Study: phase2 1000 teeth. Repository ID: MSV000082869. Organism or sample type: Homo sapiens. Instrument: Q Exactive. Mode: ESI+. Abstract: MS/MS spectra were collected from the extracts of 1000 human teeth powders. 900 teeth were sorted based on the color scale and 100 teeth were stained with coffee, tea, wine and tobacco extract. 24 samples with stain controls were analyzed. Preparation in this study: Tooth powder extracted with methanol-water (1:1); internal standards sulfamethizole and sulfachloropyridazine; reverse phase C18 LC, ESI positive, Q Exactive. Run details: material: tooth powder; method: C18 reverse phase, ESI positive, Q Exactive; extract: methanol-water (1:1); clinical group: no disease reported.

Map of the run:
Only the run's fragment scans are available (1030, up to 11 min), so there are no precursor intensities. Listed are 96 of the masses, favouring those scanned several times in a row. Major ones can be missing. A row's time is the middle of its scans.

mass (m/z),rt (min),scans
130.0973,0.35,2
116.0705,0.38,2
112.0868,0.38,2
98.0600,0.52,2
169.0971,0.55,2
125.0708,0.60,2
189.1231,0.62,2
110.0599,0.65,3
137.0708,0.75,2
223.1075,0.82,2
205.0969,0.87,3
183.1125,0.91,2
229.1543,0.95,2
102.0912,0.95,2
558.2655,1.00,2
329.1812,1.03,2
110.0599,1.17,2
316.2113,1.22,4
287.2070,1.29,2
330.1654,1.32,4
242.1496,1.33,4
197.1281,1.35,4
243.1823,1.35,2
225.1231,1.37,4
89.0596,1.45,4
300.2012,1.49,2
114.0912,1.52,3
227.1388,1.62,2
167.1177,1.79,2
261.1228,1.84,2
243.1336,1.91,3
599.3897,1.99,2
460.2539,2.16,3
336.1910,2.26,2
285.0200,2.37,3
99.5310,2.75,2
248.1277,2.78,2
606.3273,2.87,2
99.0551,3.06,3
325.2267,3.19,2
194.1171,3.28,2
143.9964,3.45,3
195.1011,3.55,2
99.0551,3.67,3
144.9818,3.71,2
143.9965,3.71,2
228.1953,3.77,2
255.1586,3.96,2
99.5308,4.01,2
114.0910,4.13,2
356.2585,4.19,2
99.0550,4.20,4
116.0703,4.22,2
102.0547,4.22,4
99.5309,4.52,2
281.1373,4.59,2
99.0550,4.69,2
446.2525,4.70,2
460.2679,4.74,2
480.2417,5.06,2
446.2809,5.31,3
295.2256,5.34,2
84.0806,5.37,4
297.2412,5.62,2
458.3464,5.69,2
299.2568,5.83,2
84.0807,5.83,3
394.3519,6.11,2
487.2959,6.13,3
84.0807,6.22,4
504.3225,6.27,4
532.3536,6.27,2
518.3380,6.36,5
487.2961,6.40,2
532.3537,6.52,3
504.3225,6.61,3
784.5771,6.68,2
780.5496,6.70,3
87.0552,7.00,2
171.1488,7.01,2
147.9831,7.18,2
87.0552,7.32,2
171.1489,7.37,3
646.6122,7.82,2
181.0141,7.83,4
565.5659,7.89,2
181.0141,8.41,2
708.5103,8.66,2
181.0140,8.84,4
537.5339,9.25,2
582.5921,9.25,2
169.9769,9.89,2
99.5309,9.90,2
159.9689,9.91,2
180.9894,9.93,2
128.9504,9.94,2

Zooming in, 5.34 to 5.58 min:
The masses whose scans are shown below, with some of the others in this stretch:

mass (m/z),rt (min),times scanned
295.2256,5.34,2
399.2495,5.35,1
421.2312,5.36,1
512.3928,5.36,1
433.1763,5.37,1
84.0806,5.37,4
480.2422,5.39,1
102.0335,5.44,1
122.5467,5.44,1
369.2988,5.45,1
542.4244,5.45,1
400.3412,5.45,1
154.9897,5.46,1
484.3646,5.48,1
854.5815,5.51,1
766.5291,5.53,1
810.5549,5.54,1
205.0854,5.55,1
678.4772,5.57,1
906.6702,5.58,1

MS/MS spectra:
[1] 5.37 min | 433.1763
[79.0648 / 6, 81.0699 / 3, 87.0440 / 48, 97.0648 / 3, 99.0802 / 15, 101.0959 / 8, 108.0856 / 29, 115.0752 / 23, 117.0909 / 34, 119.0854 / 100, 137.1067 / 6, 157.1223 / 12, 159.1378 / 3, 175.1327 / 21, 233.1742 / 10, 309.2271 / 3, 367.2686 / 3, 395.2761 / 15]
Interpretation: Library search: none. No formula scored well. Small ions: 157.1223 C9H17O2+, 137.1067 C8H13N2+, 119.0854 C9H11+, 117.0909 C6H13O2+, 115.0752 C6H11O2+, 101.0959 C6H13O+, 87.0440 C4H7O2+.

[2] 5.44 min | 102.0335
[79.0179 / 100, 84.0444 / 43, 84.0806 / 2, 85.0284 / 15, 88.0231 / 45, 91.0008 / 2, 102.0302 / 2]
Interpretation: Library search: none. No formula scored well.

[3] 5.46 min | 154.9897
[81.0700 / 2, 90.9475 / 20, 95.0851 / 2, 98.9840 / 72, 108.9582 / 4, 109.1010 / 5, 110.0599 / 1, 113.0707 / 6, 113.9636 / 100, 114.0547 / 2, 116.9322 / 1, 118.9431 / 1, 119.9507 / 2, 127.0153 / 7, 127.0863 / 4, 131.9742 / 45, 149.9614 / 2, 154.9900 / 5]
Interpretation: Reads as inorganic or metal-containing ion.

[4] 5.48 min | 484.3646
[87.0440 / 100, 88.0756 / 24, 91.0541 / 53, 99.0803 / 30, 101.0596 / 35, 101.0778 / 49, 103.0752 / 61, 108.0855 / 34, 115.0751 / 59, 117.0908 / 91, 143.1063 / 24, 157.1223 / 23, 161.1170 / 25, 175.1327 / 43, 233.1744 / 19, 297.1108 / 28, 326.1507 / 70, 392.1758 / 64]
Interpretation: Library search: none. No formula scored well. Small ions: 157.1223 C9H17O2+, 101.0596 C5H9O2+, 99.0803 C6H11O+, 91.0541 C7H7+, 88.0756 C4H10NO+, 87.0440 C4H7O2+.

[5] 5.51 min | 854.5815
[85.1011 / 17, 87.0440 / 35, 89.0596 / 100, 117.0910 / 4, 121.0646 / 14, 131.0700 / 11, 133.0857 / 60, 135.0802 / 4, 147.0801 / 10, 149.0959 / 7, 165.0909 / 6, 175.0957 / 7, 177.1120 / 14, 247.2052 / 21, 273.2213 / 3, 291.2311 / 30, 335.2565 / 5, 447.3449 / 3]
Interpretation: [M+NH4]+ of C43H80O15; a weak lead is CCCCCCCCCc1ccc(OCCOCCOCCOCCOCCOCCOCCOCCOCCOCCOCCOCCOCCOCCO)cc1 or something close to it. Likely class: Phenol ethers.
Chance of each structure for C43H80O15 [M+NH4]+: CCCCCCCCCc1ccc(OCCOCCOCCOCCOCCOCCOCCOCCOCCOCCOCCOCCOCCOCCO)cc1 (33%); CCC(C)CCC(CC)c1ccc(OCCOCCOCCOCCOCCOCCOCCOCCOCCOCCOCCOCCOCCOCCO)cc1 (6%); CCCCCCC(C)(C)c1ccc(OCCOCCOCCOCCOCCOCCOCCOCCOCCOCCOCCOCCOCCOCCO)cc1 (4%); other (57%)
Peak assignments: 335.2565 = C21H35O3+; 291.2311 = C19H31O2+; 247.2052 = C17H27O+; 177.1120 = C8H17O4+; 175.0957 = C8H15O4+; 165.0909 = C10H13O2+; 149.0959 = C10H13O+; 147.0801 = C10H11O+; 135.0802 = C9H11O+; 133.0857 = C6H13O3+; 131.0700 = C6H11O3+; 121.0646 = C8H9O+; 89.0596 = C4H9O2+; 87.0440 = C4H7O2+; 85.1011 = C6H13+

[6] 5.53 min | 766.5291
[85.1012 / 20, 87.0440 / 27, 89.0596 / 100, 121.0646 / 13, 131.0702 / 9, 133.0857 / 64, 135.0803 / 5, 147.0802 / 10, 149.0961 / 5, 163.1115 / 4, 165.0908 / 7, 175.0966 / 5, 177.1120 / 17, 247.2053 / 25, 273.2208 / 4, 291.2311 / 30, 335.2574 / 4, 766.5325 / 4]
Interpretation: [M+NH4]+ of C39H72O13; a weak lead is CCCCCCCCCc1ccc(OCCOCCOCCOCCOCCOCCOCCOCCOCCOCCOCCOCCO)cc1 or something close to it.
Chance of each structure for C39H72O13 [M+NH4]+: CCCCCCCCCc1ccc(OCCOCCOCCOCCOCCOCCOCCOCCOCCOCCOCCOCCO)cc1 (33%); CCCCCCC(C)(C)c1ccc(OCCOCCOCCOCCOCCOCCOCCOCCOCCOCCOCCOCCO)cc1 (4%); other (63%)
Peak assignments: 766.5325 = C39H76NO13+ precursor; 335.2574 = C21H35O3+; 291.2311 = C19H31O2+; 273.2208 = C19H29O+; 247.2053 = C17H27O+; 177.1120 = C8H17O4+; 175.0966 = C8H15O4+; 165.0908 = C10H13O2+; 163.1115 = C11H15O+; 149.0961 = C10H13O+; 147.0802 = C10H11O+; 135.0803 = C9H11O+; 133.0857 = C6H13O3+; 131.0702 = C6H11O3+; 121.0646 = C8H9O+; 89.0596 = C4H9O2+; 87.0440 = C4H7O2+; 85.1012 = C6H13+

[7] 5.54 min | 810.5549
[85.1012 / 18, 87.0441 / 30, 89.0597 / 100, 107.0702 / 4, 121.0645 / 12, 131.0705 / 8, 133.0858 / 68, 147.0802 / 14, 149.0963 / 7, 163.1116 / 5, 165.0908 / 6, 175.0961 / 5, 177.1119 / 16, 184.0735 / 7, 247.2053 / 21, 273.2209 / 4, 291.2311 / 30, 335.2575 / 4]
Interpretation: [M+NH4]+ of C41H76O14; a weak lead is CCCCCCCCCc1ccc(OCCOCCOCCOCCOCCOCCOCCOCCOCCOCCOCCOCCOCCO)cc1 or something close to it. Likely class: Phenol ethers.
Chance of each structure for C41H76O14 [M+NH4]+: CCCCCCCCCc1ccc(OCCOCCOCCOCCOCCOCCOCCOCCOCCOCCOCCOCCOCCO)cc1 (23%); CCCCCCC(C)(C)c1ccc(OCCOCCOCCOCCOCCOCCOCCOCCOCCOCCOCCOCCOCCO)cc1 (5%); CCC(C)CCC(CC)c1ccc(OCCOCCOCCOCCOCCOCCOCCOCCOCCOCCOCCOCCOCCO)cc1 (5%); CCCCCC(C)(CC)c1ccc(OCCOCCOCCOCCOCCOCCOCCOCCOCCOCCOCCOCCOCCO)cc1 (3%); other (64%)
Peak assignments: 335.2575 = C21H35O3+; 291.2311 = C19H31O2+; 273.2209 = C19H29O+; 247.2053 = C17H27O+; 177.1119 = C8H17O4+; 175.0961 = C8H15O4+; 165.0908 = C10H13O2+; 163.1116 = C11H15O+; 149.0963 = C10H13O+; 147.0802 = C10H11O+; 133.0858 = C6H13O3+; 131.0705 = C6H11O3+; 121.0645 = C8H9O+; 89.0597 = C4H9O2+; 87.0441 = C4H7O2+; 85.1012 = C6H13+

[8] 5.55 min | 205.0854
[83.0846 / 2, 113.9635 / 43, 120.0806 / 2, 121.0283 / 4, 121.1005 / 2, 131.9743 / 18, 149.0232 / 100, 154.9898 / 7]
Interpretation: Likely Monobutyl phthalate, CCCCOC(=O)c1ccccc1C(=O)O (C12H14O4, [M+H-H2O]+). Likely class: Benzene and substituted derivatives.
Chance of each structure for C12H14O4 [M+H-H2O]+: Monobutyl phthalate, CCCCOC(=O)c1ccccc1C(=O)O (74%); other (26%)
Peak assignments: 149.0232 = C8H5O3+ loss of C4H8

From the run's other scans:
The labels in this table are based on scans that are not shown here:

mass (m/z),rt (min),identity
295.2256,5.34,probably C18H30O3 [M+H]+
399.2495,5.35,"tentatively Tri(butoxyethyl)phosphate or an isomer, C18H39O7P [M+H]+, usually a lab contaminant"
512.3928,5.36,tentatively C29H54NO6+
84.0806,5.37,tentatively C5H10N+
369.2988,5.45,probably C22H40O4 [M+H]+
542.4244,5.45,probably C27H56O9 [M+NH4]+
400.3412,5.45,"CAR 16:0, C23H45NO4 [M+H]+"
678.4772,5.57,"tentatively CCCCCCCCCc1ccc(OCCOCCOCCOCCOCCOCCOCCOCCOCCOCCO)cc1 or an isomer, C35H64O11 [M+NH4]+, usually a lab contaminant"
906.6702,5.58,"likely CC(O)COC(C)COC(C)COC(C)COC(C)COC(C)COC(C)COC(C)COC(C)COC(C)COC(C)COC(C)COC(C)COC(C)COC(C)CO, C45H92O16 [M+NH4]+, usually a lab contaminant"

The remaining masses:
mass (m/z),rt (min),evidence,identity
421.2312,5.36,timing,"probably [M+Na]+ of the molecule that gives 399.2495 (tentatively Tri(butoxyethyl)phosphate or an isomer), usually a lab contaminant"
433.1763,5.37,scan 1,unknown
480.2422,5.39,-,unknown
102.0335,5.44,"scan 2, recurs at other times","unknown (perhaps background, or a peak's tail)"
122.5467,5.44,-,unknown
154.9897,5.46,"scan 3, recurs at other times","probably an inorganic or metal-containing ion (perhaps background, or a peak's tail)"
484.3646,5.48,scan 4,unknown
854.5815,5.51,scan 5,"tentatively CCCCCCCCCc1ccc(OCCOCCOCCOCCOCCOCCOCCOCCOCCOCCOCCOCCOCCOCCO)cc1 or an isomer, C43H80O15 [M+NH4]+, usually a lab contaminant"
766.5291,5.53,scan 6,"tentatively CCCCCCCCCc1ccc(OCCOCCOCCOCCOCCOCCOCCOCCOCCOCCOCCOCCO)cc1 or an isomer, C39H72O13 [M+NH4]+, usually a lab contaminant"
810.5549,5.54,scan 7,"tentatively CCCCCCCCCc1ccc(OCCOCCOCCOCCOCCOCCOCCOCCOCCOCCOCCOCCOCCO)cc1 or an isomer, C41H76O14 [M+NH4]+, usually a lab contaminant"
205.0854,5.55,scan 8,"likely Monobutyl phthalate, C12H14O4 [M+H-H2O]+, usually a lab contaminant"

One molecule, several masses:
- At 5.35 min, 2 masses probably come from one molecule, tentatively Tri(butoxyethyl)phosphate or an isomer (C18H39O7P), usually a lab contaminant: 399.2495 [M+H]+ and 421.2312 [M+Na]+.